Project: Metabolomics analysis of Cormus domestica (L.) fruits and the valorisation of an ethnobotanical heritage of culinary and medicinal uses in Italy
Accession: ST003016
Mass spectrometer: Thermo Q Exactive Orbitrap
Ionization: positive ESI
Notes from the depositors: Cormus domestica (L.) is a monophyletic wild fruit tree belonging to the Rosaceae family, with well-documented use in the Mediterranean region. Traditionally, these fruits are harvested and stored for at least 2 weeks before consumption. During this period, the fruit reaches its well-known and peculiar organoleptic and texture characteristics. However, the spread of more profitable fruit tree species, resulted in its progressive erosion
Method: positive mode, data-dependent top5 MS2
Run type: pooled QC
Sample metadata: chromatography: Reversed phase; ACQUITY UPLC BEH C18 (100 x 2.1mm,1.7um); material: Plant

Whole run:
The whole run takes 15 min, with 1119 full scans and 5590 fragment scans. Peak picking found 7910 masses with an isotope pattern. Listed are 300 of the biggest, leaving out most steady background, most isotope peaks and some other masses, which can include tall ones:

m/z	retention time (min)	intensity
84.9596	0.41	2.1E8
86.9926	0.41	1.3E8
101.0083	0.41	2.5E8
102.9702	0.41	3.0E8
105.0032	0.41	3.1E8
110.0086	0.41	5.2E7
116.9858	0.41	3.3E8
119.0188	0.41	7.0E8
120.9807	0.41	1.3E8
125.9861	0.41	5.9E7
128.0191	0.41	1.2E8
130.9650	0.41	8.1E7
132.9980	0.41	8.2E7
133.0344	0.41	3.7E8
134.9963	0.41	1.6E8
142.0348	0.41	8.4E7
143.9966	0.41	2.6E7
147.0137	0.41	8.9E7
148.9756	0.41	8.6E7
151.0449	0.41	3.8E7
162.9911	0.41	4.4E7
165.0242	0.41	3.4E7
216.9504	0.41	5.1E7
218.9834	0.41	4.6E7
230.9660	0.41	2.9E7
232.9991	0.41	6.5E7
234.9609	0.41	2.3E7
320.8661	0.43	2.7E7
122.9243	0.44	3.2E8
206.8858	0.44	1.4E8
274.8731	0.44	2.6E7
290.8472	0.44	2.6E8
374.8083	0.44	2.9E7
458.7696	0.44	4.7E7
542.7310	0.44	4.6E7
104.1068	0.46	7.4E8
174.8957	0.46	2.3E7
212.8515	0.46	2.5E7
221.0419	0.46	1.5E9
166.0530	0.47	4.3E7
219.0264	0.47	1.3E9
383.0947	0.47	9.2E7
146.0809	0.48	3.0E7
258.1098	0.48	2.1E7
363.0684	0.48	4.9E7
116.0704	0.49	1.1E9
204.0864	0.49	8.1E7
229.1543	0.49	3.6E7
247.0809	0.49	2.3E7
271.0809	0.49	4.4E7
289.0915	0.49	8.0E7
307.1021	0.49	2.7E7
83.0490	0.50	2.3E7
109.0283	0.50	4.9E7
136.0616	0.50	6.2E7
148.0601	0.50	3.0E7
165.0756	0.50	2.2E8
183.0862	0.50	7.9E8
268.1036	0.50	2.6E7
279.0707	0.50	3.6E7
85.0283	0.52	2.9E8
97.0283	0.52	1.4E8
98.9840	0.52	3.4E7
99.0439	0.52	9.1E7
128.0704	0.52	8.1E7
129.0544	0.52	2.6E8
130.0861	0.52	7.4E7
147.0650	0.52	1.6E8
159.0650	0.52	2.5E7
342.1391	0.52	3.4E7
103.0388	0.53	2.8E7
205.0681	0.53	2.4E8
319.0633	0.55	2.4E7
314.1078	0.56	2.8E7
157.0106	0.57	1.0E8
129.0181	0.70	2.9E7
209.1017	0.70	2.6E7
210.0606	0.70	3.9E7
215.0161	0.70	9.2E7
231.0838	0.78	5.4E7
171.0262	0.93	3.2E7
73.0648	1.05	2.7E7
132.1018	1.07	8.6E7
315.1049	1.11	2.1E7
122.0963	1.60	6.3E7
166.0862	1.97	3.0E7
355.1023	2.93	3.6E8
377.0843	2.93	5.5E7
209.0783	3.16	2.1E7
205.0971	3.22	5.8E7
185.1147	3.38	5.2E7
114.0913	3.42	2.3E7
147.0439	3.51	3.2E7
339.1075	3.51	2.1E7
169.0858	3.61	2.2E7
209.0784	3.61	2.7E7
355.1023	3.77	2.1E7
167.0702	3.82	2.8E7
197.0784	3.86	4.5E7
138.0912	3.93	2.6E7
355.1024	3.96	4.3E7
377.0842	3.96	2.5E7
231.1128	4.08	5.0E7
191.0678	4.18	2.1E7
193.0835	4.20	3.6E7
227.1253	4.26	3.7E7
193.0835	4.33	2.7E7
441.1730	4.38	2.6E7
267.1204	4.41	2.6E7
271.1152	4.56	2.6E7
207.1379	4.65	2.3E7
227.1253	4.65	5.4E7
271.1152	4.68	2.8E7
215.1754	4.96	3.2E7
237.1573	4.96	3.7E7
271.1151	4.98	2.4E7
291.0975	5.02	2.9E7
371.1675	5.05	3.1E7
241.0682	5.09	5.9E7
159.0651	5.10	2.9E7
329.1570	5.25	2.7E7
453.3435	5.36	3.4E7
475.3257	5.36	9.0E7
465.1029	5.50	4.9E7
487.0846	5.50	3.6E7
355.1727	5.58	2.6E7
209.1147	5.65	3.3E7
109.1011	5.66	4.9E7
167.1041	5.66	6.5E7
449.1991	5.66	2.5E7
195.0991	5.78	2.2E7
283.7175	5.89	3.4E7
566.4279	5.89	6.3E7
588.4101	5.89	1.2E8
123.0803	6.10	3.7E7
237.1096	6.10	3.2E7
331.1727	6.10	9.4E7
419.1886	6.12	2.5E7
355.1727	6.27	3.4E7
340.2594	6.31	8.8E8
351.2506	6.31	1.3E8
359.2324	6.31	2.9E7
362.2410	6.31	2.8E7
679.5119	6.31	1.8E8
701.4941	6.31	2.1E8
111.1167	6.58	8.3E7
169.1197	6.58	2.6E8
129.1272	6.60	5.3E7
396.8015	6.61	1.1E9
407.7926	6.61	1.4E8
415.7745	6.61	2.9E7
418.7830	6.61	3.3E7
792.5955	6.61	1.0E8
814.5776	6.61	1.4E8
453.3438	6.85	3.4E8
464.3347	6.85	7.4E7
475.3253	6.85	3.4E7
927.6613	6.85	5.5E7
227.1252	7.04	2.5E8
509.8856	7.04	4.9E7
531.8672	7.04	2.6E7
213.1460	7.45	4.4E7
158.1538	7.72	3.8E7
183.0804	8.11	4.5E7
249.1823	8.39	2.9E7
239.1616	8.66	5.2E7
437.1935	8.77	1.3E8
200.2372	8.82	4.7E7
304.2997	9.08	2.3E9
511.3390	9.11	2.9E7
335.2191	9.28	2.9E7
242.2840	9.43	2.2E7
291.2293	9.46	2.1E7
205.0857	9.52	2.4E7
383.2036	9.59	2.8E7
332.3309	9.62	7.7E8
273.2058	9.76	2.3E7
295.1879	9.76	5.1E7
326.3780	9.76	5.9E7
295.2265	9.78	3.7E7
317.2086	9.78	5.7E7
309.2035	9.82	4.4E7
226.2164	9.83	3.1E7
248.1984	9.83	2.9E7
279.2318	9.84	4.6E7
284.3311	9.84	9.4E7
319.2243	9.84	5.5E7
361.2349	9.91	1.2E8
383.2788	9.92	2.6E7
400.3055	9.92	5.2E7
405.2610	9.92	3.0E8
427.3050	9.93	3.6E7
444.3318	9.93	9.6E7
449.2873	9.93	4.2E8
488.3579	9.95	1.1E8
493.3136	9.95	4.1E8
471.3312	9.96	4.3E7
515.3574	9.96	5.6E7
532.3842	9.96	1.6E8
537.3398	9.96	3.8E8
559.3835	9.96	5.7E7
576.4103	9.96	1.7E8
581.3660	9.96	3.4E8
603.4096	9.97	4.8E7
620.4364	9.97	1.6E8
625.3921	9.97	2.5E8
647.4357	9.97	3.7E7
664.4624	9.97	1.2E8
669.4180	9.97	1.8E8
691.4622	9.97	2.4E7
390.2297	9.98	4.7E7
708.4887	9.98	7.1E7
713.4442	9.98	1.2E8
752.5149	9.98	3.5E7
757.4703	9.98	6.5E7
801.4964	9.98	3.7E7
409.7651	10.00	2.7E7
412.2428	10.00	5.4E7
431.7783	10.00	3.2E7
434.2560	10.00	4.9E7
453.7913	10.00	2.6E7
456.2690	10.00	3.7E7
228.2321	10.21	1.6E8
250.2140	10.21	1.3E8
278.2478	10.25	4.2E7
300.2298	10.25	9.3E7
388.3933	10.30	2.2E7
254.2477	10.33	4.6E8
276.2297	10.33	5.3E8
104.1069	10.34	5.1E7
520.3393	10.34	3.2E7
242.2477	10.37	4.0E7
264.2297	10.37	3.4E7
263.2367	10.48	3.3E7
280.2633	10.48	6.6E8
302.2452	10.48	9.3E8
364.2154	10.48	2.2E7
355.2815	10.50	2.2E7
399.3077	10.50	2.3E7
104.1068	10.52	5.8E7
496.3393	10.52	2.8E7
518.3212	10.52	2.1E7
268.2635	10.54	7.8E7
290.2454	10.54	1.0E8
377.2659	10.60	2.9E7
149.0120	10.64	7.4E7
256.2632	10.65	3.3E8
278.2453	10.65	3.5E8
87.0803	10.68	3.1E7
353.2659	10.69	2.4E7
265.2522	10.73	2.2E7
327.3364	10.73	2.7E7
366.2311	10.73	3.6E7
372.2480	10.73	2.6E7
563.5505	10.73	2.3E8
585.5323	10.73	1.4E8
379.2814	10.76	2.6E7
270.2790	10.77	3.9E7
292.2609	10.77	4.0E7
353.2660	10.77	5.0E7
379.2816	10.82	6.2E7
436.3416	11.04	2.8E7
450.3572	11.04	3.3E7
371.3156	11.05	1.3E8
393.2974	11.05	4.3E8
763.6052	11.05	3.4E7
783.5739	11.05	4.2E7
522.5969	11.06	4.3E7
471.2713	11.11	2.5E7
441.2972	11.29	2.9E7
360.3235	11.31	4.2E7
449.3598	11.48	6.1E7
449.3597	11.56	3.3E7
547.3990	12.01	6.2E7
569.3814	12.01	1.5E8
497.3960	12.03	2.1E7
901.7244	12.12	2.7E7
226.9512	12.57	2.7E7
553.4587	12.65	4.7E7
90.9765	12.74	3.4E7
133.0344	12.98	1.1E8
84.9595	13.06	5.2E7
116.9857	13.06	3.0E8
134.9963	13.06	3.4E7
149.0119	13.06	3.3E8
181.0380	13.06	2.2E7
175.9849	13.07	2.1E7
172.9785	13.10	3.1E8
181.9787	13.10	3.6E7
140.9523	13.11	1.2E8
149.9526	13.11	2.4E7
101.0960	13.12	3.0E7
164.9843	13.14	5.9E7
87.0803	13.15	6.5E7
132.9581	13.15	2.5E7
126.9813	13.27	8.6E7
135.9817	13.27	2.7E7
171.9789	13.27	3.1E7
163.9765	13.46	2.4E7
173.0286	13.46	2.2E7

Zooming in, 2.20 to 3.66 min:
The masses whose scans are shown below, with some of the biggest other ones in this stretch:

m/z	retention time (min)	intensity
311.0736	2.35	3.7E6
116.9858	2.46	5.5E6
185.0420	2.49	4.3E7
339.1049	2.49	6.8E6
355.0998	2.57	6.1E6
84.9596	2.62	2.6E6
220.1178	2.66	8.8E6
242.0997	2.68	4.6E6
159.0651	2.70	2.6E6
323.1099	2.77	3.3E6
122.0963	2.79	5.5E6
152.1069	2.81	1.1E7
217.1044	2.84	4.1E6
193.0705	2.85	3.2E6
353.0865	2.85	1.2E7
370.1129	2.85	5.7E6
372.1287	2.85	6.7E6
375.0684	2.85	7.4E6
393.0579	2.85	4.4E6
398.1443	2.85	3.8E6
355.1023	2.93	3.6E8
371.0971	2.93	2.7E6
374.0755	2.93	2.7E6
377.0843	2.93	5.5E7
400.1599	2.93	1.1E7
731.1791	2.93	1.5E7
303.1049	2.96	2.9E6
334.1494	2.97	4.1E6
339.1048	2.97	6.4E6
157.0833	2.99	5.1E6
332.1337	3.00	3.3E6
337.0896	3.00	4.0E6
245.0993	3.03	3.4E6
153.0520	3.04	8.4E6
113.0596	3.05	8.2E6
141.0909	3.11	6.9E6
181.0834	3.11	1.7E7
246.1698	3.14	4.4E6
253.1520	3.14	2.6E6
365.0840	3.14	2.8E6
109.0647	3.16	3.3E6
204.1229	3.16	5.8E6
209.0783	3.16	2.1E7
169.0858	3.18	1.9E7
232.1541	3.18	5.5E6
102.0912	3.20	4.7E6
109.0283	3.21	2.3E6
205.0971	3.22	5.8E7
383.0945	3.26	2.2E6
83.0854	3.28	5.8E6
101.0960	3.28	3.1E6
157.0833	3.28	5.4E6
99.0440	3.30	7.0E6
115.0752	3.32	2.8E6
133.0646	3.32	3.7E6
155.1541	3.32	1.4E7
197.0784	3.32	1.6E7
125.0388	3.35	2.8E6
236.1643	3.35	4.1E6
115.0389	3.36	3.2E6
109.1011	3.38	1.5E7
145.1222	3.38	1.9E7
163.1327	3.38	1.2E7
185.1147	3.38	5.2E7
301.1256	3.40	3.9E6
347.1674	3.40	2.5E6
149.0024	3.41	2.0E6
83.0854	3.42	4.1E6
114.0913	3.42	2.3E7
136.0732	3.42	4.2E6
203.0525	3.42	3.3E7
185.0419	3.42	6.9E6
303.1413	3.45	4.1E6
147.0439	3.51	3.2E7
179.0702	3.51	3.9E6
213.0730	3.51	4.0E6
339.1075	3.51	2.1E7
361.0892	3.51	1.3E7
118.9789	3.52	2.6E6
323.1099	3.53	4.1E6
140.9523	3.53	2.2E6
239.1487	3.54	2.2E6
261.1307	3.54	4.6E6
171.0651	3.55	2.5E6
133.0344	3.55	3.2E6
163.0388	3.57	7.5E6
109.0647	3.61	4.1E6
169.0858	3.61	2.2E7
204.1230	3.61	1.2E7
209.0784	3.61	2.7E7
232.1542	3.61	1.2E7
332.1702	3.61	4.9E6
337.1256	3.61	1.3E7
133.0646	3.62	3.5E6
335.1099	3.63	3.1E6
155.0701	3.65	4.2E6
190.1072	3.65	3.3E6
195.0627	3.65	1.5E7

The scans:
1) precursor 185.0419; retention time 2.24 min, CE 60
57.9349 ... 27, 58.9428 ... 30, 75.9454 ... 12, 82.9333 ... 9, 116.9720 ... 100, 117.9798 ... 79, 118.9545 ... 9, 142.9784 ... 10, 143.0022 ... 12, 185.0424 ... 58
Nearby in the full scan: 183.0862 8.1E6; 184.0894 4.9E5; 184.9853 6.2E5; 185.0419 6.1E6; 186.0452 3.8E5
Ion formula C6H10NaO5+; adduct and structure open. Another ion of the same compound would help confirm this. Some main peaks are unassigned, so the spectrum may be mixed.

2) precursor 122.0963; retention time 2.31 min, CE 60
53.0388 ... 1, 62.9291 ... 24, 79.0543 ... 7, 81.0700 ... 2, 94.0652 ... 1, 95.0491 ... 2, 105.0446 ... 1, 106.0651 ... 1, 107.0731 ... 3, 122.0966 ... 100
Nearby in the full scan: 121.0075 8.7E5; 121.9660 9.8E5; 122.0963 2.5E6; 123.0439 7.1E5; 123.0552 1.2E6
Likely formula C8H11N ([M+H]+, ion C8H12N+).

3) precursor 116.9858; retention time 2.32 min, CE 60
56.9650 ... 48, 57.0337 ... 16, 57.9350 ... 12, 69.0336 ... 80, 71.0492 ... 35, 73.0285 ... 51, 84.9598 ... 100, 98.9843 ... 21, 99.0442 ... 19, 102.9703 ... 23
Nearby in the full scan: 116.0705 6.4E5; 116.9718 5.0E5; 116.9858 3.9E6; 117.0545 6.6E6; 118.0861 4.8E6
Likely inorganic or metal-containing ion. A better scan would help confirm this. The spectrum may be mixed.

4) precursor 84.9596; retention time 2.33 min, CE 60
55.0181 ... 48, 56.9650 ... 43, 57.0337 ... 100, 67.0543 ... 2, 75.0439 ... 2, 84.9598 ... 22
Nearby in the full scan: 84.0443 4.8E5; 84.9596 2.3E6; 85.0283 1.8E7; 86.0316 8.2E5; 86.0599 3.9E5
Mass differences fit CO to 56.9650. The spectrum may be mixed.

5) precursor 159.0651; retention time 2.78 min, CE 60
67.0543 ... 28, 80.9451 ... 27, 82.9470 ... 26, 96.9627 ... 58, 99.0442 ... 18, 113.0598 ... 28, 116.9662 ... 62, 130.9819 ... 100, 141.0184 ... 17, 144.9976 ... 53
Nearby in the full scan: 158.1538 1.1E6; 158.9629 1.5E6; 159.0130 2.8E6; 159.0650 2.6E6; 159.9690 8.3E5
Best ion formula, uncertain: C7H11O4+. Some main peaks are unassigned, so the spectrum may be mixed. The spectrum may be mixed.

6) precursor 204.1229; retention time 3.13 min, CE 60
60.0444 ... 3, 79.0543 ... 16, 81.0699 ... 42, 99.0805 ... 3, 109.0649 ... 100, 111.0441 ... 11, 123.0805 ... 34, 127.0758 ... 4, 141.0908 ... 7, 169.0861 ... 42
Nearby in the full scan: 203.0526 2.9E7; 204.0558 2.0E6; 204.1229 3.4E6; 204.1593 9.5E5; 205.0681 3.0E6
Ion formula C9H18NO4+; adduct and structure open.

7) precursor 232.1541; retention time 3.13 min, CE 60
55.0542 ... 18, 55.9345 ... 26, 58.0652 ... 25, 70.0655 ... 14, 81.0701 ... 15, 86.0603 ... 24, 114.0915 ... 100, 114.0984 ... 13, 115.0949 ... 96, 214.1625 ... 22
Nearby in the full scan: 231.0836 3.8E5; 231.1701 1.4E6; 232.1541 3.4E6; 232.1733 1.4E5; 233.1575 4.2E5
Ion formula C11H22NO4+; adduct and structure open.

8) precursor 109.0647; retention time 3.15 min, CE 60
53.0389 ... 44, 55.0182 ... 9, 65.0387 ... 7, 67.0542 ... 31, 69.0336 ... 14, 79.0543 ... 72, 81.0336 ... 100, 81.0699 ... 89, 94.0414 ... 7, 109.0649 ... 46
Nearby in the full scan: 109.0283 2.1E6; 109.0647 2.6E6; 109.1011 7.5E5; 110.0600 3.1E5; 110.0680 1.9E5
Likely formula C7H8O ([M+H]+, ion C7H9O+).
Possible structures for C7H8O [M+H]+ (probability):
- 2-Allylfuran, C=CCc1ccco1, p=0.06
- 3-prop-2-enylfuran, C=CCc1ccoc1, p=0.04
- none of these, p=0.90

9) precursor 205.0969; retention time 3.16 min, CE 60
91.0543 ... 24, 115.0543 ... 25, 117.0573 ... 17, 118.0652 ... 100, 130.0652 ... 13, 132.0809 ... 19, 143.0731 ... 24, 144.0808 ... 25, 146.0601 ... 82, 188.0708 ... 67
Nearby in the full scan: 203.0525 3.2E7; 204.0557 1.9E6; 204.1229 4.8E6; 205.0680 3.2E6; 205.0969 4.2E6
Level 2: Tryptophan | C11H12N2O2 | [M+H]+ | NC(Cc1c[nH]c2ccccc12)C(=O)O

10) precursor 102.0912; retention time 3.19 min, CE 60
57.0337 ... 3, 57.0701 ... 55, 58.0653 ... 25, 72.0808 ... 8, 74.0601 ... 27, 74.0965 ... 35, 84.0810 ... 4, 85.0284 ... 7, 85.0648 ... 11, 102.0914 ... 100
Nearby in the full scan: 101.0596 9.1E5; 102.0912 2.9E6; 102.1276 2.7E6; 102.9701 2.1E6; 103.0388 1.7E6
Ion formula C5H12NO+; adduct and structure open. Likely class: Fatty Acyls.

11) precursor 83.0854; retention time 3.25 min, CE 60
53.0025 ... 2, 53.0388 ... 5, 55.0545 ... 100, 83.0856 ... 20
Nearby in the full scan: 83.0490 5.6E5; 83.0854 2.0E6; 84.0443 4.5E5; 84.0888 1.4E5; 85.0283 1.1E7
Ion formula C6H11+; adduct and structure open.

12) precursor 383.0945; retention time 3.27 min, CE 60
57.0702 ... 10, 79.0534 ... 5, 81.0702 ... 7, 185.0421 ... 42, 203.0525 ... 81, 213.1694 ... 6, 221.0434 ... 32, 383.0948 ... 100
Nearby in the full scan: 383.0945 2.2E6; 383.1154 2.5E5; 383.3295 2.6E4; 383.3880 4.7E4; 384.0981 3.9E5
Likely formula C15H20O10 ([M+Na]+, ion C15H20NaO10+).
Possible structures for C15H20O10 [M+Na]+ (probability):
- O=C(O)C(Cc1ccc(O)c(O)c1)OC1OC(CO)C(O)C(O)C1O, p=0.12
- none of these, p=0.88

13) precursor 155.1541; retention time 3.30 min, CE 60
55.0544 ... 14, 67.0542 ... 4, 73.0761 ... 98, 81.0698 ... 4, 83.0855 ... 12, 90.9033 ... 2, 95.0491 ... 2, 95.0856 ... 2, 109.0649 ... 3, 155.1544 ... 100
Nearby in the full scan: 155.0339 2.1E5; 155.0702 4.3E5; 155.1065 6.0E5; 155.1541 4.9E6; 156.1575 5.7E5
Ion formula C9H19N2+; adduct and structure open.

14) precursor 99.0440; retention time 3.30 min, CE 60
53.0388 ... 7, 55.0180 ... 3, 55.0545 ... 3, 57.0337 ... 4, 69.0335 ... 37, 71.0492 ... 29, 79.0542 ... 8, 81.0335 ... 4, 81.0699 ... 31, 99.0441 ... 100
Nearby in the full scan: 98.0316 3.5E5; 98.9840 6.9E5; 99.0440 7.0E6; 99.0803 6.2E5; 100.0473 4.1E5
Ion formula C5H7O2+; adduct and structure open.

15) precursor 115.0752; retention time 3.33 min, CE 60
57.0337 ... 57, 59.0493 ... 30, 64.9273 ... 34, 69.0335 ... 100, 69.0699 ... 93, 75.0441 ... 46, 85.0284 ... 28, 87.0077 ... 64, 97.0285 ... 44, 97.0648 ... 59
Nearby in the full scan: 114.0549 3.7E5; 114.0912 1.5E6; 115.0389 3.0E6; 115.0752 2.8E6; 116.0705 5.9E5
Ion formula C6H11O2+; adduct and structure open.

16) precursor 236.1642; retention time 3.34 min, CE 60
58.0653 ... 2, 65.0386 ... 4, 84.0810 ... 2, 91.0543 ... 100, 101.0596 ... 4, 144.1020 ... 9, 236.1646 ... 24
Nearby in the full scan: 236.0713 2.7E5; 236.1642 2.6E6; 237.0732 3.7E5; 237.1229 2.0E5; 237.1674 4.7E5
Likely formula C14H22NO2 ([M]+, ion C14H22NO2+).
Possible structures for C14H22NO2 [M]+ (probability):
- C[N+](C)(CCCCC(=O)O)Cc1ccccc1 (in silico), p=0.17
- none of these, p=0.83

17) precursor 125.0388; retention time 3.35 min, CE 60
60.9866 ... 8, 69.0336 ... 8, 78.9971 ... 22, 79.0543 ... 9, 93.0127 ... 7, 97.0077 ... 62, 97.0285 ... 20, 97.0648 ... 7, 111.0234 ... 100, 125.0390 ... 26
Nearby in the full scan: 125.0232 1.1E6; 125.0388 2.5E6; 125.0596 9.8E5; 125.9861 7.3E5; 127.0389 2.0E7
Reads as aluminium adduct ion (AlC2H10O4+). The spectrum may be mixed.

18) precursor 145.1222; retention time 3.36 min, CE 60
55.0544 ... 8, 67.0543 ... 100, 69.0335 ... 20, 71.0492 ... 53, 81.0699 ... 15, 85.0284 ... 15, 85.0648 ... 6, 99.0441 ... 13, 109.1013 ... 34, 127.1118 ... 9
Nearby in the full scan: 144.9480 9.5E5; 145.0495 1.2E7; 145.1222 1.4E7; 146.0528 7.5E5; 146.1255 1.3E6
Likely formula C8H16O2 ([M+H]+, ion C8H17O2+).

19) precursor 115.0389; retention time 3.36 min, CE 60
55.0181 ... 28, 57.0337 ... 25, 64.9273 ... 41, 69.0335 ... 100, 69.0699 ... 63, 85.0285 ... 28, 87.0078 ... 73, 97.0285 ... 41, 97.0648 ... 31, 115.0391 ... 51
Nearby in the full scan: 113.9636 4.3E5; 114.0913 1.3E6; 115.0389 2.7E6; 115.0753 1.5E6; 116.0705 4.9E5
Likely formula C5H6O3 ([M+H]+, ion C5H7O3+).
Possible structures for C5H6O3 [M+H]+ (probability):
- CC1=C(O)C(=O)CO1, p=0.20
- 3,4-dihydrodioxepin-5-one, O=C1C=COOCC1, p=0.10
- 2H-pyran-4,5-diol, OC1=CCOC=C1O, p=0.05
- 2,7-dioxabicyclo[4.1.0]heptan-5-one, O=C1CCOC2OC12, p=0.05
- none of these, p=0.60

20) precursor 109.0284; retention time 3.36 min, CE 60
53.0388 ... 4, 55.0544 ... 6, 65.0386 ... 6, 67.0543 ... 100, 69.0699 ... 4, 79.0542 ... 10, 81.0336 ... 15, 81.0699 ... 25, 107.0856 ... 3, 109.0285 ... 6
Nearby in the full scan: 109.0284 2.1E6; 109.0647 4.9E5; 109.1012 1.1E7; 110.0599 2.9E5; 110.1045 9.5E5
Ion formula C6H5O2+; adduct and structure open. A better scan would help confirm this. Some main peaks are unassigned, so the spectrum may be mixed. The spectrum may be mixed.

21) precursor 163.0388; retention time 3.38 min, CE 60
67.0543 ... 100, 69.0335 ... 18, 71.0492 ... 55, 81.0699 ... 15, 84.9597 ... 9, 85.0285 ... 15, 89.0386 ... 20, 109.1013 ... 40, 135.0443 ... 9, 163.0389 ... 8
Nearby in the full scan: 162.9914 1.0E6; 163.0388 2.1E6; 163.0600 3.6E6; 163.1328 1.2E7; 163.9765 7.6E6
Best ion formula, uncertain: C9H7O3+. The spectrum may be mixed.

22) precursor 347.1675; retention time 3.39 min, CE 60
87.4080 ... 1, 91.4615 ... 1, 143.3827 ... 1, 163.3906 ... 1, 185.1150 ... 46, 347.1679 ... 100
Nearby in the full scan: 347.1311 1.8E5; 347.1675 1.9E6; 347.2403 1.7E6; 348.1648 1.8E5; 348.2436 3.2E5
Mass differences fit C6H10O5 to 185.1150. Ion formula C14H28NaO8+; adduct and structure open. A better scan would help confirm this.

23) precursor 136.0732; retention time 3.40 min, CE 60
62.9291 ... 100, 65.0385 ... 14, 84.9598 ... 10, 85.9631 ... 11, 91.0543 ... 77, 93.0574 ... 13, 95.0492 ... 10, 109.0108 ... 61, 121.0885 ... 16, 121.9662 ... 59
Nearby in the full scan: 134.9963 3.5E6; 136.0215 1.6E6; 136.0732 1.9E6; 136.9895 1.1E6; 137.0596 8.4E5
Ion formula C6H11NNaO+; adduct and structure open. Another ion of the same compound would help confirm this. The spectrum may be mixed.

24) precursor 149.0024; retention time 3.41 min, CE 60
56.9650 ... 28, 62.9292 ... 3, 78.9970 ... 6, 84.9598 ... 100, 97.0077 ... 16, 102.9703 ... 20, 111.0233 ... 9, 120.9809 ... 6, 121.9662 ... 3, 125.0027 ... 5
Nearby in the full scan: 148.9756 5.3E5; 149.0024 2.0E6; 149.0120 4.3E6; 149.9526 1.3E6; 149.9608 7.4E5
Reads as calcium adduct ion (CaC5H5N2O+). The spectrum may be mixed.

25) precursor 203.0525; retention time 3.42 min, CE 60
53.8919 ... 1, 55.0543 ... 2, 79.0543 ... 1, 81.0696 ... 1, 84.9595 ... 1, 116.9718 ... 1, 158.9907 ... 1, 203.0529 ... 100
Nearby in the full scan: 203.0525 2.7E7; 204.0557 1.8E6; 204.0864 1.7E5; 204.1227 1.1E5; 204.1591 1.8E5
Ion formula C6H12NaO6+; adduct and structure open. A better scan would help confirm this.

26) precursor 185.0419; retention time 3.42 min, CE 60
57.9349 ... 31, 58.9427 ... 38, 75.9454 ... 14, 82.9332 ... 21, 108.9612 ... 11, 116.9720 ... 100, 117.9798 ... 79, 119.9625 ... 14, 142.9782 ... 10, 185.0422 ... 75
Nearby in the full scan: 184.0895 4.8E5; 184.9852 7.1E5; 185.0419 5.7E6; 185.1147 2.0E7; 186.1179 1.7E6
Best ion formula, uncertain: C6H10NaO5+. A better scan would help confirm this. The spectrum may be mixed.

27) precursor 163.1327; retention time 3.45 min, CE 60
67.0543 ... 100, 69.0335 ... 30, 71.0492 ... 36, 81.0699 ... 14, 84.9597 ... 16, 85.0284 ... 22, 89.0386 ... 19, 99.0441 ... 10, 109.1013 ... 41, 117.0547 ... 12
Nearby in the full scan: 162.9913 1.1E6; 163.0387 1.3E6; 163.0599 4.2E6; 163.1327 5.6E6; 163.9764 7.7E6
Likely formula C8H18O3 ([M+H]+, ion C8H19O3+).

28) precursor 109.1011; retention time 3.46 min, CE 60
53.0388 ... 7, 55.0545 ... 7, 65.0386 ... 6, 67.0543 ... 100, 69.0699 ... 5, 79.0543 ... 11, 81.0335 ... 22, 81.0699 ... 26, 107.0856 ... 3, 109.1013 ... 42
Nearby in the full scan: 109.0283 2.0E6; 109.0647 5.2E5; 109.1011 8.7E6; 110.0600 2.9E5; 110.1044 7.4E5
Comes out with scan 18, and together they fit one molecule, C8H16O2, as [M+H]+ there and [M+H-2H2O]+ here. That would make the ion C8H13+.

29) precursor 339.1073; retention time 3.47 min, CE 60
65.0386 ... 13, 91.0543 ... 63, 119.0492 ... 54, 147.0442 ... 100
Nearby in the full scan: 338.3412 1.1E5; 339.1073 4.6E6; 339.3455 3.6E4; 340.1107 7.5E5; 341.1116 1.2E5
[M+H]+ of C16H18O8; a weak lead is 4-P-Coumaroylquinic acid, O=C(C=Cc1ccc(O)cc1)OC1C(O)CC(O)(C(=O)O)CC1O or something close to it.

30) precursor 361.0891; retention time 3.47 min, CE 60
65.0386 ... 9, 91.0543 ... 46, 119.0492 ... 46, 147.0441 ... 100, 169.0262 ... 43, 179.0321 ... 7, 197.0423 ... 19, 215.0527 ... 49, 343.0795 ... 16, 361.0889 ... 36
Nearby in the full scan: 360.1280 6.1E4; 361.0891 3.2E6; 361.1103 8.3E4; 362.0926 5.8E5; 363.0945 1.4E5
Elutes with scan 29, and together they fit one molecule, C16H18O8, as [M+H]+ there and [M+Na]+ here. Without that clue: Tentative: 1,3,4-trihydroxy-5-[(E)-3-(4-hydroxyphenyl)prop-2-enoyl]oxycyclohexane-1-carboxylic acid (C16H18O8, [M+Na]+), O=C(C=Cc1ccc(O)cc1)OC1CC(O)(C(=O)O)CC(O)C1O, or a close isomer.

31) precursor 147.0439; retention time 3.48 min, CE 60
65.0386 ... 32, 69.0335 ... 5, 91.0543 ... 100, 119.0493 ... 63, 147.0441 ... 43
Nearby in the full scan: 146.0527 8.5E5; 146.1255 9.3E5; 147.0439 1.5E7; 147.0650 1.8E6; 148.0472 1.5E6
Elutes with scan 29, which has this ion among its fragments, so it may be a piece broken off in the ion source. Going by this scan only: Ion formula C9H7O2+; adduct and structure open. Possibly formed in the source.

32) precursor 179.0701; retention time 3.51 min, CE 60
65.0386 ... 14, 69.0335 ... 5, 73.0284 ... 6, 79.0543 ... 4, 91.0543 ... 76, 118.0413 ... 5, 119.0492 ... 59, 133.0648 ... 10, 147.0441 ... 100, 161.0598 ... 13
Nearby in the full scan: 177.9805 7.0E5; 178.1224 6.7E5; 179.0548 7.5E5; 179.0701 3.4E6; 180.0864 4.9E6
Mass differences fit H2O to 161.0598, CH4O to 147.0441, C2H4O2 to 119.0492. [M+H]+ of C10H10O3; best candidate, uncertain: Methyl 4-hydroxycinnamate, COC(=O)C=Cc1ccc(O)cc1.
Possible structures for C10H10O3 [M+H]+ (probability):
- Methyl 4-hydroxycinnamate, COC(=O)C=Cc1ccc(O)cc1, p=0.67
- none of these, p=0.33

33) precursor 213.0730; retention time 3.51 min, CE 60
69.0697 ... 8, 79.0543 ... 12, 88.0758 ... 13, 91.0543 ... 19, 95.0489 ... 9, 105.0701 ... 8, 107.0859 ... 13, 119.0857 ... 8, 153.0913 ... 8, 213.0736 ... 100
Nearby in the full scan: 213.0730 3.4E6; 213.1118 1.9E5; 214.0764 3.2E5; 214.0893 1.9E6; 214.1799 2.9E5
Ion formula C8H14NaO5+; adduct and structure open. Another ion of the same compound would help confirm this.

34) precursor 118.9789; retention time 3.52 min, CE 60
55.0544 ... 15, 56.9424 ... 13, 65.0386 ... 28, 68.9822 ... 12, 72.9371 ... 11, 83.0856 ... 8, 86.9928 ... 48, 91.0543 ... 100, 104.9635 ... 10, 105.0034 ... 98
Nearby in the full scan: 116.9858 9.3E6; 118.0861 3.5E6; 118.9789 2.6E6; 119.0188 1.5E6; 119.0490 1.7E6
Unknown. The spectrum may be mixed.

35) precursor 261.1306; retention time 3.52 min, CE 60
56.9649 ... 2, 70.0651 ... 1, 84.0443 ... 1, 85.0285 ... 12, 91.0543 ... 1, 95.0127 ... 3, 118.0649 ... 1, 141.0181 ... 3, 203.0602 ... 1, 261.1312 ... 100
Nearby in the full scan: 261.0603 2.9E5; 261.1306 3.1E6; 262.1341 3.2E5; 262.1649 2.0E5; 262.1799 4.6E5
Best ion formula, uncertain: C10H22NaO6+.

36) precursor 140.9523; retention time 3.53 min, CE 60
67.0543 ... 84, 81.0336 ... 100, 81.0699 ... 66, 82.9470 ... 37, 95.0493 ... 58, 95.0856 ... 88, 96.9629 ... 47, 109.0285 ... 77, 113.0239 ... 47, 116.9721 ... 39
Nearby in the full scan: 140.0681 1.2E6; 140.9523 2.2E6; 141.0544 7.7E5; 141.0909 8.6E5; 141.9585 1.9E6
Mass differences fit CO2 to 96.9629. The spectrum may be mixed.

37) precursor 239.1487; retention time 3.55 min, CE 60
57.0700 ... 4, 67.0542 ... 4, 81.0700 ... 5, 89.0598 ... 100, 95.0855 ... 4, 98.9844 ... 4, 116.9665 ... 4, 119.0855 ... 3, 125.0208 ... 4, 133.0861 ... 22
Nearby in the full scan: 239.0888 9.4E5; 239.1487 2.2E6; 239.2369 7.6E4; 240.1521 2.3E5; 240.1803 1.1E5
Likely pentaethylene glycol, OCCOCCOCCOCCOCCO (C10H22O6, [M+H]+).
Possible structures for C10H22O6 [M+H]+ (probability):
- pentaethylene glycol, OCCOCCOCCOCCOCCO, p=0.87
- none of these, p=0.13

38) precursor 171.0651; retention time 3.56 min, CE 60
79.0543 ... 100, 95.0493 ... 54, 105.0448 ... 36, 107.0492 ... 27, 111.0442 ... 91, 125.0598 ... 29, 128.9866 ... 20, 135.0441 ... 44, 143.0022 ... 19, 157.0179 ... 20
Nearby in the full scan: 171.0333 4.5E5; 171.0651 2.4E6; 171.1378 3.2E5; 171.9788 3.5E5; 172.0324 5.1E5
Likely formula C8H10O4 ([M+H]+, ion C8H11O4+).

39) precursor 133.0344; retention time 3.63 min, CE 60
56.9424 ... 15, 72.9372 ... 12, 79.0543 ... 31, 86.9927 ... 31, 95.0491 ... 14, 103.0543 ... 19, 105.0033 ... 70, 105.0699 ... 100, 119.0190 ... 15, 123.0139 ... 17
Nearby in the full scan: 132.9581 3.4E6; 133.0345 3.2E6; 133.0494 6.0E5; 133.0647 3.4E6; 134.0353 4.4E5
Reads as magnesium adduct ion (MgC3H9O4+). The spectrum may be mixed.

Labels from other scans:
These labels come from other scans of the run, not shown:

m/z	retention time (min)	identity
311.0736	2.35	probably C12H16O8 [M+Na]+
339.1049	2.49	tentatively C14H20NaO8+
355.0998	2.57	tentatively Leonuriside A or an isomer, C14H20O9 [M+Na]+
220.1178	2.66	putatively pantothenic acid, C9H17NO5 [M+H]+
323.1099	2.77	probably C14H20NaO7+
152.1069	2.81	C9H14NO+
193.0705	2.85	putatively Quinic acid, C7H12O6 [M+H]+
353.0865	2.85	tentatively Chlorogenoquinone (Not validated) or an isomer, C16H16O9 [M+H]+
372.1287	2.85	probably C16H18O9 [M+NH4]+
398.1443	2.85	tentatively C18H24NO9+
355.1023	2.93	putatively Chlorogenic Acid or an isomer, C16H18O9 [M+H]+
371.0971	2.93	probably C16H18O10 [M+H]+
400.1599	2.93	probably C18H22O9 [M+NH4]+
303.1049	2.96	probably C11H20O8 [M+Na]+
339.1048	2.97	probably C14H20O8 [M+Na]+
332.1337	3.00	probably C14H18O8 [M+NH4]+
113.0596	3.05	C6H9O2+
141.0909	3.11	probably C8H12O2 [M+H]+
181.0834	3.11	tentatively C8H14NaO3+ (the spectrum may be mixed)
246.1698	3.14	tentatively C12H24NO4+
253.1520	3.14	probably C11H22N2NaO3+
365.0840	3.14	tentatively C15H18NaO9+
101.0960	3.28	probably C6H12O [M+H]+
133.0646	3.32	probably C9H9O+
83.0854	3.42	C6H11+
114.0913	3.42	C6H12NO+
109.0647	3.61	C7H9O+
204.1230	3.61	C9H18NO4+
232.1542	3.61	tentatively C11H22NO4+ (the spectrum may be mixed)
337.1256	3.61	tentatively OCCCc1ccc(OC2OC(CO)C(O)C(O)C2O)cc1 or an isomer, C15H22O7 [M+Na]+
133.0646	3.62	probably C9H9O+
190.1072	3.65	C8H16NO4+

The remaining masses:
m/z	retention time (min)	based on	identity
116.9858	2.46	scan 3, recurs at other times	probably an inorganic or metal-containing ion (perhaps background, or a peak's tail)
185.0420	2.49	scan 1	probably C6H10NaO5+ (the spectrum may be mixed)
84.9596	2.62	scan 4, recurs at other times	not assigned (perhaps background, or a peak's tail)
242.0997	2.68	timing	probably [M+Na]+ of the molecule that gives 220.1178 (putatively pantothenic acid)
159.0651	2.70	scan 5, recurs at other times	tentatively C7H11O4+ (the spectrum may be mixed) (perhaps background, or a peak's tail)
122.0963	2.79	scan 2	probably C8H11N [M+H]+
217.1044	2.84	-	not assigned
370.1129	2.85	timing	probably [M+NH4]+ of the molecule that gives 353.0865 (tentatively Chlorogenoquinone (Not validated) or an isomer)
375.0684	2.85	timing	probably [M+Na]+ of the molecule that gives 353.0865 (tentatively Chlorogenoquinone (Not validated) or an isomer)
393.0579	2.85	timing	probably [M+K]+ of the molecule that gives 372.1287 (C16H18O9)
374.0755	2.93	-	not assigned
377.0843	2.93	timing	probably [M+Na]+ of the molecule that gives 355.1023 (putatively Chlorogenic Acid or an isomer)
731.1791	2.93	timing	probably [2M+Na]+ of the molecule that gives 355.1023 (putatively Chlorogenic Acid or an isomer)
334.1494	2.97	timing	probably [M+NH4]+ of the molecule that gives 339.1048 (C14H20O8)
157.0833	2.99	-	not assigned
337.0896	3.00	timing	probably [M+Na]+ of the molecule that gives 332.1337 (C14H18O8)
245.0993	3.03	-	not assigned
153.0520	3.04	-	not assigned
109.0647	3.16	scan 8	probably C7H8O [M+H]+
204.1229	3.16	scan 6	C9H18NO4+, which with 209.0783 and 169.0858 fits [M+NH4]+ of C9H14O4
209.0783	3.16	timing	probably [M+Na]+ of the molecule that gives 204.1229 (C9H14O4)
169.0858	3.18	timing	probably [M+H-H2O]+ of the molecule that gives 204.1229 (C9H14O4)
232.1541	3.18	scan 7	C11H22NO4+
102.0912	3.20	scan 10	C5H12NO+
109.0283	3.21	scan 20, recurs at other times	probably C6H5O2+ (the spectrum may be mixed) (perhaps background, or a peak's tail)
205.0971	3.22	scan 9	putatively Tryptophan, C11H12N2O2 [M+H]+
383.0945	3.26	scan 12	probably C15H20O10 [M+Na]+
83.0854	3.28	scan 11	C6H11+
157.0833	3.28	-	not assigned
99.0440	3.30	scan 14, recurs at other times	C5H7O2+ (perhaps background, or a peak's tail)
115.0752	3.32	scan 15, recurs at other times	C6H11O2+ (perhaps background, or a peak's tail)
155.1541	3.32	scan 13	C9H19N2+
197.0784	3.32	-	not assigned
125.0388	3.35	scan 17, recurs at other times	probably an aluminium adduct ion (perhaps background, or a peak's tail)
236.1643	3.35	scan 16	probably C14H22NO2 [M]+
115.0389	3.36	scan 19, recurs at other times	probably C5H6O3 [M+H]+ (perhaps background, or a peak's tail)
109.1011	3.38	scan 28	C8H13+
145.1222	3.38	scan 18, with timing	probably [M+H-H2O]+ of the molecule that gives 163.1327 (C8H18O3)
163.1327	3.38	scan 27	probably C8H18O3 [M+H]+
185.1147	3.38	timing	probably [M+Na]+ of the molecule that gives 163.1327 (C8H18O3)
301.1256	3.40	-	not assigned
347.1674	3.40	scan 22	probably C14H28NaO8+
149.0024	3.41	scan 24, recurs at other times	probably a calcium adduct ion (perhaps background, or a peak's tail)
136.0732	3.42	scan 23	probably C6H11NNaO+ (the spectrum may be mixed)
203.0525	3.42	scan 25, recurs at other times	probably C6H12NaO6+ (perhaps background, or a peak's tail)
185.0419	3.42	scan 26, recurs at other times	tentatively C6H10NaO5+ (the spectrum may be mixed) (perhaps background, or a peak's tail)
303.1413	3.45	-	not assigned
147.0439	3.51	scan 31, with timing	C9H7O2+, probably an in-source fragment of the molecule that gives 339.1075 (tentatively 4-P-Coumaroylquinic acid or an isomer)
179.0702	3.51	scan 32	tentatively Methyl 4-hydroxycinnamate, C10H10O3 [M+H]+
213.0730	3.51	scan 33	probably C8H14NaO5+
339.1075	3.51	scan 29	tentatively 4-P-Coumaroylquinic acid or an isomer, C16H18O8 [M+H]+
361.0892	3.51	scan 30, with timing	tentatively 1,3,4-trihydroxy-5-[(E)-3-(4-hydroxyphenyl)prop-2-enoyl]oxycyclohexane-1-carboxylic acid or an isomer, C16H18O8 [M+Na]+, though it may just be [M+Na]+ of the molecule that gives 339.1075 (tentatively 4-P-Coumaroylquinic acid or an isomer)
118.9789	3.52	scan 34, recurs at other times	not assigned (perhaps background, or a peak's tail)
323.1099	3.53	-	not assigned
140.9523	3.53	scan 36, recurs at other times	not assigned (perhaps background, or a peak's tail)
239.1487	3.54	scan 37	likely pentaethylene glycol, C10H22O6 [M+H]+, usually a lab contaminant
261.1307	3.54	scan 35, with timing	probably [M+Na]+ of the molecule that gives 239.1487 (likely pentaethylene glycol), usually a lab contaminant
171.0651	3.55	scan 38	probably C8H10O4 [M+H]+
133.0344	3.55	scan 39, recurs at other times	probably a magnesium adduct ion (perhaps background, or a peak's tail)
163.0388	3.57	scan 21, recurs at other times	tentatively C9H7O3+ (the spectrum may be mixed) (perhaps background, or a peak's tail)
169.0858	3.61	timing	probably [M+H-H2O]+ of the molecule that gives 204.1230 (C9H14O4)
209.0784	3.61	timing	probably [M+Na]+ of the molecule that gives 204.1230 (C9H14O4)
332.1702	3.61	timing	probably [M+NH4]+ of the molecule that gives 337.1256 (tentatively OCCCc1ccc(OC2OC(CO)C(O)C(O)C2O)cc1 or an isomer)
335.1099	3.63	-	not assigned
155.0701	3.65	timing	probably [M+H-H2O]+ of the molecule that gives 190.1072 (C8H12O4)
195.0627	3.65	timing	probably [M+Na]+ of the molecule that gives 190.1072 (C8H12O4)

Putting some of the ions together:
- At 2.66 min, 2 masses probably come from one molecule, putatively pantothenic acid (C9H17NO5): 220.1178 [M+H]+ and 242.0997 [M+Na]+.
- At 2.85 min, 3 masses probably come from one molecule, tentatively Chlorogenoquinone (Not validated) or an isomer (C16H16O9): 353.0865 [M+H]+, 375.0684 [M+Na]+ and 370.1129 [M+NH4]+.
- At 2.85 min, 2 masses probably come from one molecule, C16H18O9: 372.1287 [M+NH4]+ and 393.0579 [M+K]+.
- At 2.93 min, 3 masses probably come from one molecule, putatively Chlorogenic Acid or an isomer (C16H18O9): 355.1023 [M+H]+, 377.0843 [M+Na]+ and 731.1791 [2M+Na]+.
- At 2.97 min, 2 masses probably come from one molecule, C14H20O8: 339.1048 [M+Na]+ and 334.1494 [M+NH4]+.
- At 3.00 min, 2 masses probably come from one molecule, C14H18O8: 332.1337 [M+NH4]+ and 337.0896 [M+Na]+.
- At 3.16 min, 3 masses probably come from one molecule, C9H14O4: 204.1229 [M+NH4]+, 209.0783 [M+Na]+ and 169.0858 [M+H-H2O]+.
- At 3.38 min, 3 masses probably come from one molecule, C8H18O3: 163.1327 [M+H]+, 185.1147 [M+Na]+ and 145.1222 [M+H-H2O]+.
- At 3.51 min, 2 masses probably come from one molecule, tentatively 4-P-Coumaroylquinic acid or an isomer (C16H18O8): 339.1075 [M+H]+ and 147.0439 fragment.
- At 3.54 min, 2 masses probably come from one molecule, likely pentaethylene glycol (C10H22O6), usually a lab contaminant: 239.1487 [M+H]+ and 261.1307 [M+Na]+.
- At 3.61 min, 2 masses probably come from one molecule, tentatively OCCCc1ccc(OC2OC(CO)C(O)C(O)C2O)cc1 or an isomer (C15H22O7): 337.1256 [M+Na]+ and 332.1702 [M+NH4]+.
- At 3.61 min, 3 masses probably come from one molecule, C9H14O4: 204.1230 [M+NH4]+, 209.0784 [M+Na]+ and 169.0858 [M+H-H2O]+.
- At 3.65 min, 3 masses probably come from one molecule, C8H12O4: 190.1072 [M+NH4]+, 195.0627 [M+Na]+ and 155.0701 [M+H-H2O]+.